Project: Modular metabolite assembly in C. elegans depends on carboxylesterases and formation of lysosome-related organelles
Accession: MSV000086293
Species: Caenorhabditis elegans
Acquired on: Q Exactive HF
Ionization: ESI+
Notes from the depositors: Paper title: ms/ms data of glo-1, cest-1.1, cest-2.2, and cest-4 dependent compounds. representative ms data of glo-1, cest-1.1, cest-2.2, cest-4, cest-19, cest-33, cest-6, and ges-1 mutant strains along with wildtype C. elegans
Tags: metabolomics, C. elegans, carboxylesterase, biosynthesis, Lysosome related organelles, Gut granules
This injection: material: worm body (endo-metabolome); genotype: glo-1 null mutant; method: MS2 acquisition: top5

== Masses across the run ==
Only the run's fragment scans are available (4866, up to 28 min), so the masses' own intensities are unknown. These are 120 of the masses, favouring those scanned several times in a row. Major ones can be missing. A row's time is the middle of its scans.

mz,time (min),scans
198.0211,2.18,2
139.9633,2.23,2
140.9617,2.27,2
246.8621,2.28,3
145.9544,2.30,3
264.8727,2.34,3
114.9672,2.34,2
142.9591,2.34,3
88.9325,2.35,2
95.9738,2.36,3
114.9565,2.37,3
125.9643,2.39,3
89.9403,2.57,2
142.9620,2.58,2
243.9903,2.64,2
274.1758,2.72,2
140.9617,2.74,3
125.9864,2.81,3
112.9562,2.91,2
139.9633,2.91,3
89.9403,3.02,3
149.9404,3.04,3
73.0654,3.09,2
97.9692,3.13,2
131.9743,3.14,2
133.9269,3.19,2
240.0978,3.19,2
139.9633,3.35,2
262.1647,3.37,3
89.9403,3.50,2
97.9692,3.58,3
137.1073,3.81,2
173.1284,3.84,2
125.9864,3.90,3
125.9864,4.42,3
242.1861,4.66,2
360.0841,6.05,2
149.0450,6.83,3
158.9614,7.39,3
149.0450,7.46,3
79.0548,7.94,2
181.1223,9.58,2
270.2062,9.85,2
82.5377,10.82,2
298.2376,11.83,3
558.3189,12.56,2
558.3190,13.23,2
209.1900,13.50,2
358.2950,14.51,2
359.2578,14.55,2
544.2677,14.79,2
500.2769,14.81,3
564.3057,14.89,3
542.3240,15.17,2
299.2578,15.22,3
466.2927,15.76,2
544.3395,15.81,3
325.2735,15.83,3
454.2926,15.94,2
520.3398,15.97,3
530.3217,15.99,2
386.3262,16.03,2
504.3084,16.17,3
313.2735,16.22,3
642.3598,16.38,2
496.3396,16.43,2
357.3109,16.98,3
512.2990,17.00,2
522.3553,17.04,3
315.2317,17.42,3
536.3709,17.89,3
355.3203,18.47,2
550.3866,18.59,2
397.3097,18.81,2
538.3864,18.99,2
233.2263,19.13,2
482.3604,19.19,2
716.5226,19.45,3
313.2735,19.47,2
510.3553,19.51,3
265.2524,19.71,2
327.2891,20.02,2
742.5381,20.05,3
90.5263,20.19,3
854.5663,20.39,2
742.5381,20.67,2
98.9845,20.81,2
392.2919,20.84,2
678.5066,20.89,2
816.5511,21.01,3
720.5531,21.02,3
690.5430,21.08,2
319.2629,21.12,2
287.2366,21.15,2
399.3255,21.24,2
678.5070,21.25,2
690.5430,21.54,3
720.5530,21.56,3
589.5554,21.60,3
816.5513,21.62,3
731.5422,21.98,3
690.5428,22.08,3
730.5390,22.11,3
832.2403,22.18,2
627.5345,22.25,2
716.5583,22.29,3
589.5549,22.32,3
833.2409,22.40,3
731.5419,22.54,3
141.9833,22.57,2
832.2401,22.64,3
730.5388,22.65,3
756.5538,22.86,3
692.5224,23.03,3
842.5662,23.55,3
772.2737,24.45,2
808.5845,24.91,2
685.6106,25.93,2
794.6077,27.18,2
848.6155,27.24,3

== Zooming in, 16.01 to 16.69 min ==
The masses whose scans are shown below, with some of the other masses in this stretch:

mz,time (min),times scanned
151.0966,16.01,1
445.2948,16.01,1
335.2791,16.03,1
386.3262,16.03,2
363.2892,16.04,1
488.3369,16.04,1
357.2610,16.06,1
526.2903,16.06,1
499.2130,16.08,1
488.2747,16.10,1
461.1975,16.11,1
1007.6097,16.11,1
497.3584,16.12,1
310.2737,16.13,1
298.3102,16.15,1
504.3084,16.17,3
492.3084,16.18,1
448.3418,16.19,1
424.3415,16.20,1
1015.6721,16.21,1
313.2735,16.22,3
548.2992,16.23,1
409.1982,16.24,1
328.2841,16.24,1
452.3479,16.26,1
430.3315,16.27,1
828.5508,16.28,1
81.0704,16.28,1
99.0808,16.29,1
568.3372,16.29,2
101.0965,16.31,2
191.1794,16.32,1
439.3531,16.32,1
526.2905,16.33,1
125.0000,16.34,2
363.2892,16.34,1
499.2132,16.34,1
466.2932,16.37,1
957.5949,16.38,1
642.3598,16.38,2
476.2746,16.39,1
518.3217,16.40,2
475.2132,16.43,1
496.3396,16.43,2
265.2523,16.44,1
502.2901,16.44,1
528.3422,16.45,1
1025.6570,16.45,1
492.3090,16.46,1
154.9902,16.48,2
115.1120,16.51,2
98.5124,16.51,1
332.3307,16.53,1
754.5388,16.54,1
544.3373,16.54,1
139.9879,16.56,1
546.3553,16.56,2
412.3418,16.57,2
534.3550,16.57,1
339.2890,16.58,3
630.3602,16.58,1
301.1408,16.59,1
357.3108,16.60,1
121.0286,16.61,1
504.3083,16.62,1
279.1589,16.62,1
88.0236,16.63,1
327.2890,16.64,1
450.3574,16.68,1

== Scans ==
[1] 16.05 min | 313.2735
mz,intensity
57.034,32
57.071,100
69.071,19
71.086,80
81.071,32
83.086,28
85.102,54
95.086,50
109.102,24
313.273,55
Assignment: Low-mass fragments fit 109.102 C8H13+, 95.086 C7H11+, 85.102 C6H13+, 83.086 C6H11+, 81.071 C6H9+, 71.086 C5H11+, 69.071 C5H9+.

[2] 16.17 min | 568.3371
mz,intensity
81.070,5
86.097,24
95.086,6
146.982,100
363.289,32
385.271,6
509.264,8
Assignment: [M+Na]+ of LPC 20:3, C28H52NO7P.
Peak assignments:
m/z 81.070 C6H9+
m/z 86.097 C5H12N+
m/z 95.086 C7H11+
m/z 146.982 C2H5NaO4P+
m/z 363.289 C21H40NaO3+
m/z 509.264 C25H43NaO7P+ (C3H9N lost)

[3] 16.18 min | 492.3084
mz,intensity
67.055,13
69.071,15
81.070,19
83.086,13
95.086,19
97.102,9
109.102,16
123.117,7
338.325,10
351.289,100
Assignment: LPE 19:2, C24H46NO7P, [M+H]+; lysophosphatidylethanolamine by its class-specific fragments.
Peak assignments:
m/z 67.055 C5H7+
m/z 69.071 C5H9+
m/z 81.070 C6H9+
m/z 83.086 C6H11+
m/z 95.086 C7H11+
m/z 97.102 C7H13+
m/z 109.102 C8H13+
m/z 123.117 C9H15+

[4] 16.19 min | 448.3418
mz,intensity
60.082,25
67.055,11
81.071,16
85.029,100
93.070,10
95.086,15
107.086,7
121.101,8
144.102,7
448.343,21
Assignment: [M+H]+ of CAR 20:4, C27H45NO4; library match, given at the level the spectrum supports. Belongs to acylcarnitine.
Peak assignments:
m/z 60.082 C3H10N+
m/z 67.055 C5H7+
m/z 81.071 C6H9+
m/z 85.029 C4H5O2+
m/z 93.070 C7H9+
m/z 95.086 C7H11+
m/z 107.086 C8H11+
m/z 121.101 C9H13+
m/z 144.102 C7H14NO2+
m/z 448.343 C27H46NO4+ precursor

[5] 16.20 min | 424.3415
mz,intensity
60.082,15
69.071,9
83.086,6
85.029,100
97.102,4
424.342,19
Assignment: Composition C25H46NO4+; not identified further. Likely class: Fatty Acyls.
Peak assignments:
m/z 60.082 C3H10N+
m/z 69.071 C5H9+
m/z 83.086 C6H11+
m/z 85.029 C4H5O2+
m/z 97.102 C7H13+
m/z 424.342 C25H46NO4+ precursor

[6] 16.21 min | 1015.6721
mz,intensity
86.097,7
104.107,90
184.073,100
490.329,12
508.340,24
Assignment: Low-mass fragments fit 104.107 C5H14NO+, 86.097 C5H12N+. Often a marker: 104.107 (choline); isomers are possible.

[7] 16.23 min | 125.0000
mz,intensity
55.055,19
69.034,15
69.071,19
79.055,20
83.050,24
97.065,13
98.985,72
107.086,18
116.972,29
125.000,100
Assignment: No confident match or formula.

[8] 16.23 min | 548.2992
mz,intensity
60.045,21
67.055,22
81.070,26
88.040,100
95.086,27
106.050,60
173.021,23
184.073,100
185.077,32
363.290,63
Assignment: A weak lead: LPS 20:3, C26H46NO9P, [M+H]+.
Peak assignments:
m/z 60.045 C2H6NO+
m/z 67.055 C5H7+
m/z 81.070 C6H9+
m/z 88.040 C3H6NO2+
m/z 95.086 C7H11+
m/z 106.050 C3H8NO3+
m/z 173.021 C3H10O6P+
m/z 184.073 C5H15NO4P+

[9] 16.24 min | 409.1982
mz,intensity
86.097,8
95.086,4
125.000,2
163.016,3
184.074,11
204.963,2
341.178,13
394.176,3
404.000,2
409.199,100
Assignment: Low-mass fragments fit 95.086 C7H11+, 86.097 C5H12N+.

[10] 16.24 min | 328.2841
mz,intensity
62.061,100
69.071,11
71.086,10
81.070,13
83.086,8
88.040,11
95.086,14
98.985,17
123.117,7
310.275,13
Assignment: A weak lead: NAE 17:1;O, C19H37NO3, [M+H]+.
Peak assignments:
m/z 62.061 C2H8NO+
m/z 69.071 C5H9+
m/z 71.086 C5H11+
m/z 81.070 C6H9+
m/z 83.086 C6H11+
m/z 88.040 C3H6NO2+
m/z 95.086 C7H11+
m/z 123.117 C9H15+
m/z 310.275 C19H36NO2+ (H2O lost)

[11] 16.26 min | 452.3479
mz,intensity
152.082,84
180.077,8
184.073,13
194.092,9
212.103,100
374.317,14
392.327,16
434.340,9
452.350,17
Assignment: C25H46N3O4+ fits the precursor's mass; [M+H]+ of C25H45N3O4. Structure not assigned.
Peak assignments:
m/z 152.082 C7H10N3O+
m/z 180.077 C8H10N3O2+
m/z 194.092 C9H12N3O2+
m/z 212.103 C9H14N3O3+
m/z 434.340 C25H44N3O3+ (H2O lost)
m/z 452.350 C25H46N3O4+ precursor

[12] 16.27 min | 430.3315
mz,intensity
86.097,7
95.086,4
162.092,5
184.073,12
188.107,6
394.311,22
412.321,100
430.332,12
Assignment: Ion C27H44NO3+, likely [M+H]+ of C27H43NO3; structure open.

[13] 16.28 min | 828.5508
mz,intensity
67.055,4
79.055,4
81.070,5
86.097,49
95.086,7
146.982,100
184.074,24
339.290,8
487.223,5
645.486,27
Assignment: Ion C46H80NNaO8P+, likely [M+Na]+ of C46H80NO8P; structure open. Likely class: Glycerophospholipids.
Peak assignments:
m/z 67.055 C5H7+
m/z 79.055 C6H7+
m/z 81.070 C6H9+
m/z 86.097 C5H12N+
m/z 95.086 C7H11+
m/z 146.982 C2H5NaO4P+
m/z 339.290 C21H39O3+
m/z 487.223 C25H37NaO6P+

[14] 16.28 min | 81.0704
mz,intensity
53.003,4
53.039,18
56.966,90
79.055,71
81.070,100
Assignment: Mass differences fit C2H4 to 53.039. Low-mass fragments fit 79.055 C6H7+.

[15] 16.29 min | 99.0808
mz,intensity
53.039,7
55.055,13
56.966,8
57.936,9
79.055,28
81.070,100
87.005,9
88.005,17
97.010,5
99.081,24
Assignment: Ion C6H11O+, likely [M+H]+ of C6H10O; structure open.
Possible structures for C6H10O [M+H]+ (probability):
Cyclohexanone, O=C1CCCCC1: 10%
something else: 90%
Peak assignments:
m/z 53.039 C4H5+ (C2H6O lost)
m/z 55.055 C4H7+ (C2H4O lost)
m/z 81.070 C6H9+ (H2O lost)
m/z 99.081 C6H11O+ precursor

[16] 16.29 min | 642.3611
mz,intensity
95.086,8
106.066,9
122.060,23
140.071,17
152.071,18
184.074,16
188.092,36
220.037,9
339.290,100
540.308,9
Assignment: Low-mass fragments fit 152.071 C8H10NO2+, 140.071 C7H10NO2+, 122.060 C7H8NO+, 106.066 C7H8N+, 95.086 C7H11+.

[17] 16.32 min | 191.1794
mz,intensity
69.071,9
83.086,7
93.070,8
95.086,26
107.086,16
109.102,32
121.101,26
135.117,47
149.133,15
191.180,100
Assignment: Composition C14H23+; not identified further.
Peak assignments:
m/z 69.071 C5H9+
m/z 83.086 C6H11+
m/z 93.070 C7H9+ (C7H14 lost)
m/z 95.086 C7H11+ (C7H12 lost)
m/z 107.086 C8H11+ (C6H12 lost)
m/z 109.102 C8H13+ (C6H10 lost)
m/z 121.101 C9H13+ (C5H10 lost)
m/z 135.117 C10H15+ (C4H8 lost)
m/z 149.133 C11H17+ (C3H6 lost)
m/z 191.180 C14H23+ precursor

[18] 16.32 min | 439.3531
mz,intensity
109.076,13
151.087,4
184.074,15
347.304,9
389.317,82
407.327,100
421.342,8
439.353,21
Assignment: Tentative composition C25H47N2O4+.
Peak assignments:
m/z 109.076 C6H9N2+
m/z 151.087 C8H11N2O+
m/z 389.317 C24H41N2O2+
m/z 407.327 C24H43N2O3+ (CH4O lost)
m/z 439.353 C25H47N2O4+ precursor

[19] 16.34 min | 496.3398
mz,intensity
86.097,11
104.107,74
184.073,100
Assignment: [M+H]+ of LPC 16:0, C24H50NO7P (rule-based lipid annotation).
Peak assignments:
m/z 86.097 C5H12N+
m/z 104.107 C5H14NO+
m/z 184.073 C5H15NO4P+

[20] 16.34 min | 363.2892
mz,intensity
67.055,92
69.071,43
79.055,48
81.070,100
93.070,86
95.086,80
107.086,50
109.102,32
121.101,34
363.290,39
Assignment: Composition C23H39O3+; not identified further. May be an in-source fragment.
Peak assignments:
m/z 67.055 C5H7+
m/z 69.071 C5H9+
m/z 79.055 C6H7+
m/z 81.070 C6H9+
m/z 93.070 C7H9+
m/z 95.086 C7H11+
m/z 107.086 C8H11+
m/z 109.102 C8H13+
m/z 121.101 C9H13+
m/z 363.290 C23H39O3+ precursor

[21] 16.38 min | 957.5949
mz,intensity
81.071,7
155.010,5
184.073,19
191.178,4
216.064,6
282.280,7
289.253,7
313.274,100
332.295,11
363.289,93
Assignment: Tentative composition C44H92N2NaO14P2+. Another ion of the same compound would help confirm this.
Peak assignments:
m/z 81.071 C6H9+
m/z 282.280 C18H36NO+
m/z 289.253 C20H33O+
m/z 332.295 C20H39NNaO+
m/z 363.289 C21H40NaO3+

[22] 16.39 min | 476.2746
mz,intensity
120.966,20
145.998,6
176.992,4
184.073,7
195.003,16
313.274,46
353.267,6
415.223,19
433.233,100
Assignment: [M+Na]+ of LPE 16:0, C21H44NO7P; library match, given at the level the spectrum supports.
Peak assignments:
m/z 145.998 C2H6NNaO3P+
m/z 176.992 C3H7NaO5P+
m/z 195.003 C3H9NaO6P+
m/z 353.267 C19H38NaO4+
m/z 415.223 C19H37NaO6P+ (C2H7NO lost)
m/z 433.233 C19H39NaO7P+ (C2H5N lost)

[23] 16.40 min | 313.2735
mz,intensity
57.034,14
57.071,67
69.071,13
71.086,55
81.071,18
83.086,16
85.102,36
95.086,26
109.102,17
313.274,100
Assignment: Composition C19H37O3+; not identified further. Likely class: Glycerolipids. May be an in-source fragment.
Peak assignments:
m/z 57.034 C3H5O+
m/z 57.071 C4H9+
m/z 69.071 C5H9+
m/z 71.086 C5H11+
m/z 81.071 C6H9+
m/z 83.086 C6H11+
m/z 85.102 C6H13+
m/z 95.086 C7H11+
m/z 109.102 C8H13+
m/z 313.274 C19H37O3+ precursor

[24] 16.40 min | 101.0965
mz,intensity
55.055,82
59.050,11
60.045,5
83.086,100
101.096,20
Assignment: Ion C6H13O+, likely [M+H]+ of C6H12O; structure open.
Possible structures for C6H12O [M+H]+ (probability):
Ethyl isopropyl ketone, CCC(=O)C(C)C: 12%
Methyl isobutyl ketone, CC(=O)CC(C)C: 3%
something else: 85%
Peak assignments:
m/z 55.055 C4H7+ (C2H6O lost)
m/z 59.050 C3H7O+ (C3H6 lost)
m/z 83.086 C6H11+ (H2O lost)
m/z 101.096 C6H13O+ precursor

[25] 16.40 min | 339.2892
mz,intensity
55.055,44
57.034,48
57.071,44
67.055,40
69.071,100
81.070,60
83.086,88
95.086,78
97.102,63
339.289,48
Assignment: Composition C21H39O3+; not identified further. Likely class: Glycerolipids.
Peak assignments:
m/z 55.055 C4H7+
m/z 57.034 C3H5O+
m/z 57.071 C4H9+
m/z 67.055 C5H7+
m/z 69.071 C5H9+
m/z 81.070 C6H9+
m/z 83.086 C6H11+
m/z 95.086 C7H11+
m/z 97.102 C7H13+
m/z 339.289 C21H39O3+ precursor

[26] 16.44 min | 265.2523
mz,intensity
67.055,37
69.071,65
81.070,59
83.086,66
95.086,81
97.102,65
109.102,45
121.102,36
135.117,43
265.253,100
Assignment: C18H34O2, seen as [M+H-H2O]+: FA 18:1. The chain is known only by its carbons and double bonds. (fatty acid).
Peak assignments:
m/z 67.055 C5H7+
m/z 69.071 C5H9+
m/z 81.070 C6H9+
m/z 83.086 C6H11+
m/z 95.086 C7H11+
m/z 97.102 C7H13+
m/z 109.102 C8H13+
m/z 121.102 C9H13+
m/z 135.117 C10H15+
m/z 265.253 C18H33O+ precursor

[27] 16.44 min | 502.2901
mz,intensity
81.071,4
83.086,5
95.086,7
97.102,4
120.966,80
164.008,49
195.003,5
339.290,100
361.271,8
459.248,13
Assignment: Ion C23H46NNaO7P+, likely [M+Na]+ of C23H46NO7P; structure open. Likely class: Glycerophospholipids.
Peak assignments:
m/z 81.071 C6H9+
m/z 83.086 C6H11+
m/z 95.086 C7H11+
m/z 97.102 C7H13+
m/z 164.008 C2H8NNaO4P+
m/z 195.003 C3H9NaO6P+
m/z 339.290 C19H40NaO3+

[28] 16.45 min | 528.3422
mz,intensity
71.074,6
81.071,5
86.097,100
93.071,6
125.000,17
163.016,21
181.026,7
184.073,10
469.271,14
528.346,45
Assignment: Tentative composition C28H51NO6P+. Likely class: Glycerophospholipids.
Peak assignments:
m/z 81.071 C6H9+
m/z 86.097 C5H12N+
m/z 93.071 C7H9+
m/z 125.000 C2H6O4P+
m/z 163.016 C5H8O4P+
m/z 181.026 C5H10O5P+
m/z 184.073 C5H15NO4P+
m/z 528.346 C28H51NO6P+ precursor

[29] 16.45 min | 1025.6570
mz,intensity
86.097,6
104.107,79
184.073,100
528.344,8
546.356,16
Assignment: Low-mass fragments fit 104.107 C5H14NO+, 86.097 C5H12N+. Often a marker: 104.107 (choline); isomers are possible.

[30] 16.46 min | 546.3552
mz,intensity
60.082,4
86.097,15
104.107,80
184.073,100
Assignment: Fragments are those of a lysophosphatidylcholine. Mass fits LPC 20:3, C28H52NO7P, as [M+H]+.
Peak assignments:
m/z 60.082 C3H10N+
m/z 86.097 C5H12N+
m/z 104.107 C5H14NO+
m/z 184.073 C5H15NO4P+

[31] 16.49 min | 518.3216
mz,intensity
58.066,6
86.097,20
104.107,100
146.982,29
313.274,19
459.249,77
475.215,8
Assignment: Appears at about the same time as scan 19, and together they fit one molecule, C24H50NO7P, as [M+H]+ there and [M+Na]+ here. LPC 16:0, C24H50NO7P, [M+Na]+ (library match). Belongs to lysophosphatidylcholine.
Peak assignments:
m/z 86.097 C5H12N+
m/z 104.107 C5H14NO+
m/z 146.982 C2H5NaO4P+
m/z 459.249 C21H41NaO7P+ (C3H9N lost)

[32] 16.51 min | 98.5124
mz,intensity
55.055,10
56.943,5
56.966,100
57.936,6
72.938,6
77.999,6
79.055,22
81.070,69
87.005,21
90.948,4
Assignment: No confident match or formula.

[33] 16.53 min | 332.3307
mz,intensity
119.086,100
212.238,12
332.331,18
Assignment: Likely dodecyl-[(4-ethylphenyl)methyl]-dimethylazanium, CCCCCCCCCCCC[N+](C)(C)Cc1ccc(CC)cc1 or a close isomer (C23H42N, [M]+). Likely class: Benzene and substituted derivatives.
Peak assignments:
m/z 119.086 C9H11+
m/z 212.238 C14H30N+
m/z 332.331 C23H42N+ precursor

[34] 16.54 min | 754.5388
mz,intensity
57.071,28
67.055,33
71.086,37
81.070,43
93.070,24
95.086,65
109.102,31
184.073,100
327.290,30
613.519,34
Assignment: Composition C42H77NO8P+; not identified further. Likely class: Glycerophospholipids.
Peak assignments:
m/z 57.071 C4H9+
m/z 67.055 C5H7+
m/z 71.086 C5H11+
m/z 81.070 C6H9+
m/z 93.070 C7H9+
m/z 95.086 C7H11+
m/z 109.102 C8H13+
m/z 184.073 C5H15NO4P+
m/z 327.290 C20H39O3+

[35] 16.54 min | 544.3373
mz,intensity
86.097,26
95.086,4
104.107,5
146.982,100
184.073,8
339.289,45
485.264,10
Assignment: [M+Na]+ of LPC 18:1, C26H52NO7P.
Peak assignments:
m/z 86.097 C5H12N+
m/z 95.086 C7H11+
m/z 104.107 C5H14NO+
m/z 146.982 C2H5NaO4P+
m/z 339.289 C19H40NaO3+

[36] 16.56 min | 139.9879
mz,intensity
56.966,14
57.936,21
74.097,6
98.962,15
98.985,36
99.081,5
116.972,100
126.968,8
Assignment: Likely inorganic or metal-containing ion.

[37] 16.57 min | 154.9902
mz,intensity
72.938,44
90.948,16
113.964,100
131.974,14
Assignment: Likely inorganic or metal-containing ion.

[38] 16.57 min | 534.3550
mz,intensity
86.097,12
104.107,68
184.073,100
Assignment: Fragments are those of a lysophosphatidylcholine. Mass fits LPC 19:2, C27H52NO7P, as [M+H]+.
Peak assignments:
m/z 86.097 C5H12N+
m/z 104.107 C5H14NO+
m/z 184.073 C5H15NO4P+

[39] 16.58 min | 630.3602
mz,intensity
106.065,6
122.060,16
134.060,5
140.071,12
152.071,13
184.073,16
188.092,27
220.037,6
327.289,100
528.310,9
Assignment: Low-mass fragments fit 152.071 C8H10NO2+, 140.071 C7H10NO2+, 122.060 C7H8NO+, 106.065 C7H8N+.

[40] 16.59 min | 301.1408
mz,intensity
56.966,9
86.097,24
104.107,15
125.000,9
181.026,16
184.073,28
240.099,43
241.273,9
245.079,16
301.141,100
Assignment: Mass differences fit C4H8 to 245.079. Low-mass fragments fit 104.107 C5H14NO+, 86.097 C5H12N+. Often a marker: 104.107 (choline); isomers are possible.

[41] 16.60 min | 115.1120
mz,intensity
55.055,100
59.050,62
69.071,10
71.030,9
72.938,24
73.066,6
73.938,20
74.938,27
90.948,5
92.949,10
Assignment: Ion C7H15O+, likely [M+H]+ of C7H14O; structure open.
Possible structures for C7H14O [M+H]+ (probability):
5-Methyl-2-hexanone, CC(=O)CCC(C)C: 20%
Heptanal, CCCCCCC=O: 9%
4-methyl-2-hexanone, CCC(C)CC(C)=O: 6%
3-Heptanone, CCCCC(=O)CC: 5%
5-Methylhexan-3-one, CCC(=O)CC(C)C: 3%
something else: 57%
Peak assignments:
m/z 55.055 C4H7+ (C3H8O lost)
m/z 59.050 C3H7O+ (C4H8 lost)
m/z 69.071 C5H9+ (C2H6O lost)
m/z 73.066 C4H9O+ (C3H6 lost)

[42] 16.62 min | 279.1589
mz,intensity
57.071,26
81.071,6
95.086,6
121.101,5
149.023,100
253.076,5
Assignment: Tentatively Dibutyl phthalate, CCCCOC(=O)c1ccccc1C(=O)OCCCC or a related isomer (C16H22O4, [M+H]+). Likely class: Benzene and substituted derivatives.
Peak assignments:
m/z 57.071 C4H9+
m/z 81.071 C6H9+
m/z 95.086 C7H11+
m/z 121.101 C9H13+
m/z 149.023 C8H5O3+

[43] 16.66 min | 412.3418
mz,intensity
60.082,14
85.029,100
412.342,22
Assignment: Lipid: CAR 17:1 (C24H45NO4, [M+H]+).
Peak assignments:
m/z 60.082 C3H10N+
m/z 85.029 C4H5O2+
m/z 412.342 C24H46NO4+ precursor

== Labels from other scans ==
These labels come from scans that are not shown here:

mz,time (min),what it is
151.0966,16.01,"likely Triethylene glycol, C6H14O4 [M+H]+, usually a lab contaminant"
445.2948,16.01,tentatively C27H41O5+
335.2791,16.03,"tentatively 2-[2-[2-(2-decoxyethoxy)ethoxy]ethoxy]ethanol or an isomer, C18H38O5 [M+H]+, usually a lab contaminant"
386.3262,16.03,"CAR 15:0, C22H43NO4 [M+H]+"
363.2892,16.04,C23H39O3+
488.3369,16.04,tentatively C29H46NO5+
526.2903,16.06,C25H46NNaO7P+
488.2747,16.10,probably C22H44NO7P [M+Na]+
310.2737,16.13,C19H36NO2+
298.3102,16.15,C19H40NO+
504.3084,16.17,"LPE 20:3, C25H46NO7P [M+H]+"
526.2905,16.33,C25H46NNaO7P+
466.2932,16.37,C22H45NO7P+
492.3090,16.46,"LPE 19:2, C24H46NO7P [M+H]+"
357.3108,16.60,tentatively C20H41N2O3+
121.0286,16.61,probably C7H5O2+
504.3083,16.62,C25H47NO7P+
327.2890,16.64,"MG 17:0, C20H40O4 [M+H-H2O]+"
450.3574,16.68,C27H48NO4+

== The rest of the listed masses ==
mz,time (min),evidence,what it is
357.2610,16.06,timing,"probably [M+Na]+ of the molecule that gives 335.2791 (C18H38O5), usually a lab contaminant"
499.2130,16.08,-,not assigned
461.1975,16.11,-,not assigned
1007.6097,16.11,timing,probably [2M+H]+ of the molecule that gives 504.3084 (LPE 20:3)
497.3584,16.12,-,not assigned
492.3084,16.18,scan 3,"LPE 19:2, C24H46NO7P [M+H]+"
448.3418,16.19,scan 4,"putatively CAR 20:4, C27H45NO4 [M+H]+"
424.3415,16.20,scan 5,C25H46NO4+
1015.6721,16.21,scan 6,not assigned
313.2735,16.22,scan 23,C19H37O3+
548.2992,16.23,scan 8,"tentatively LPS 20:3, C26H46NO9P [M+H]+"
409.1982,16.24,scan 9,not assigned
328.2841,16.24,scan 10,"tentatively NAE 17:1;O, C19H37NO3 [M+H]+"
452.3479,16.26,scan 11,probably C25H45N3O4 [M+H]+
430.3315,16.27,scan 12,probably C27H43NO3 [M+H]+
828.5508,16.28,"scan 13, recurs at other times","probably C46H80NO8P [M+Na]+ (perhaps background, or a peak's tail)"
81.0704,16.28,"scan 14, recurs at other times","not assigned (perhaps background, or a peak's tail)"
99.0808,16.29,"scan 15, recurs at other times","probably C6H10O [M+H]+ (perhaps background, or a peak's tail)"
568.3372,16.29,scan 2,"LPC 20:3, C28H52NO7P [M+Na]+"
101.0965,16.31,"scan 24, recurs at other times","probably C6H12O [M+H]+ (perhaps background, or a peak's tail)"
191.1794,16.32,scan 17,C14H23+
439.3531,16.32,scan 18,tentatively C25H47N2O4+
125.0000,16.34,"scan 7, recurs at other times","not assigned (perhaps background, or a peak's tail)"
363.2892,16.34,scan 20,C23H39O3+
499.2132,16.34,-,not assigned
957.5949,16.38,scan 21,tentatively C44H92N2NaO14P2+
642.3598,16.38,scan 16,not assigned
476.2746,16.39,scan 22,"putatively LPE 16:0, C21H44NO7P [M+Na]+"
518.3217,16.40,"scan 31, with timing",probably [M+Na]+ of the molecule that gives 496.3396 (LPC 16:0)
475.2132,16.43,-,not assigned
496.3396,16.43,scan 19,"LPC 16:0, C24H50NO7P [M+H]+"
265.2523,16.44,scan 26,"putatively FA 18:1, C18H34O2 [M+H-H2O]+"
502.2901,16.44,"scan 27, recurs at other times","probably C23H46NO7P [M+Na]+ (perhaps background, or a peak's tail)"
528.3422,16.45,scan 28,tentatively C28H51NO6P+
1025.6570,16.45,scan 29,not assigned
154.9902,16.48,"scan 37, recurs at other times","probably an inorganic or metal-containing ion (perhaps background, or a peak's tail)"
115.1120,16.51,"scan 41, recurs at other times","probably C7H14O [M+H]+ (perhaps background, or a peak's tail)"
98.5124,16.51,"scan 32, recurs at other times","not assigned (perhaps background, or a peak's tail)"
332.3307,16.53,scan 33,"likely dodecyl-[(4-ethylphenyl)methyl]-dimethylazanium or an isomer, C23H42N [M]+, usually a lab contaminant"
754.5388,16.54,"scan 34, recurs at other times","C42H77NO8P+ (perhaps background, or a peak's tail)"
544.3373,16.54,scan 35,"LPC 18:1, C26H52NO7P [M+Na]+"
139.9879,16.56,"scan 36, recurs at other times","probably an inorganic or metal-containing ion (perhaps background, or a peak's tail)"
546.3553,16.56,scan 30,"LPC 20:3, C28H52NO7P [M+H]+"
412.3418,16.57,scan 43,"CAR 17:1, C24H45NO4 [M+H]+"
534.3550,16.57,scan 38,"LPC 19:2, C27H52NO7P [M+H]+"
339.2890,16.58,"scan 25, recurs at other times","C21H39O3+ (perhaps background, or a peak's tail)"
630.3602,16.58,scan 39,not assigned
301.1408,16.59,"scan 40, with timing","probably [M+Na]+ of the molecule that gives 279.1589 (tentatively Dibutyl phthalate or an isomer), usually a lab contaminant"
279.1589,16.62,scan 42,"tentatively Dibutyl phthalate or an isomer, C16H22O4 [M+H]+, usually a lab contaminant"
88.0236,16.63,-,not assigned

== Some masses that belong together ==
- At 16.03 min, 2 masses probably come from one molecule, tentatively 2-[2-[2-(2-decoxyethoxy)ethoxy]ethoxy]ethanol or an isomer (C18H38O5), usually a lab contaminant: 335.2791 [M+H]+ and 357.2610 [M+Na]+.
- At 16.17 min, 2 masses probably come from one molecule, LPE 20:3 (C25H46NO7P): 504.3084 [M+H]+ and 1007.6097 [2M+H]+.
- At 16.43 min, 2 masses probably come from one molecule, LPC 16:0 (C24H50NO7P): 496.3396 [M+H]+ and 518.3217 [M+Na]+.
- At 16.62 min, 2 masses probably come from one molecule, tentatively Dibutyl phthalate or an isomer (C16H22O4), usually a lab contaminant: 279.1589 [M+H]+ and 301.1408 [M+Na]+.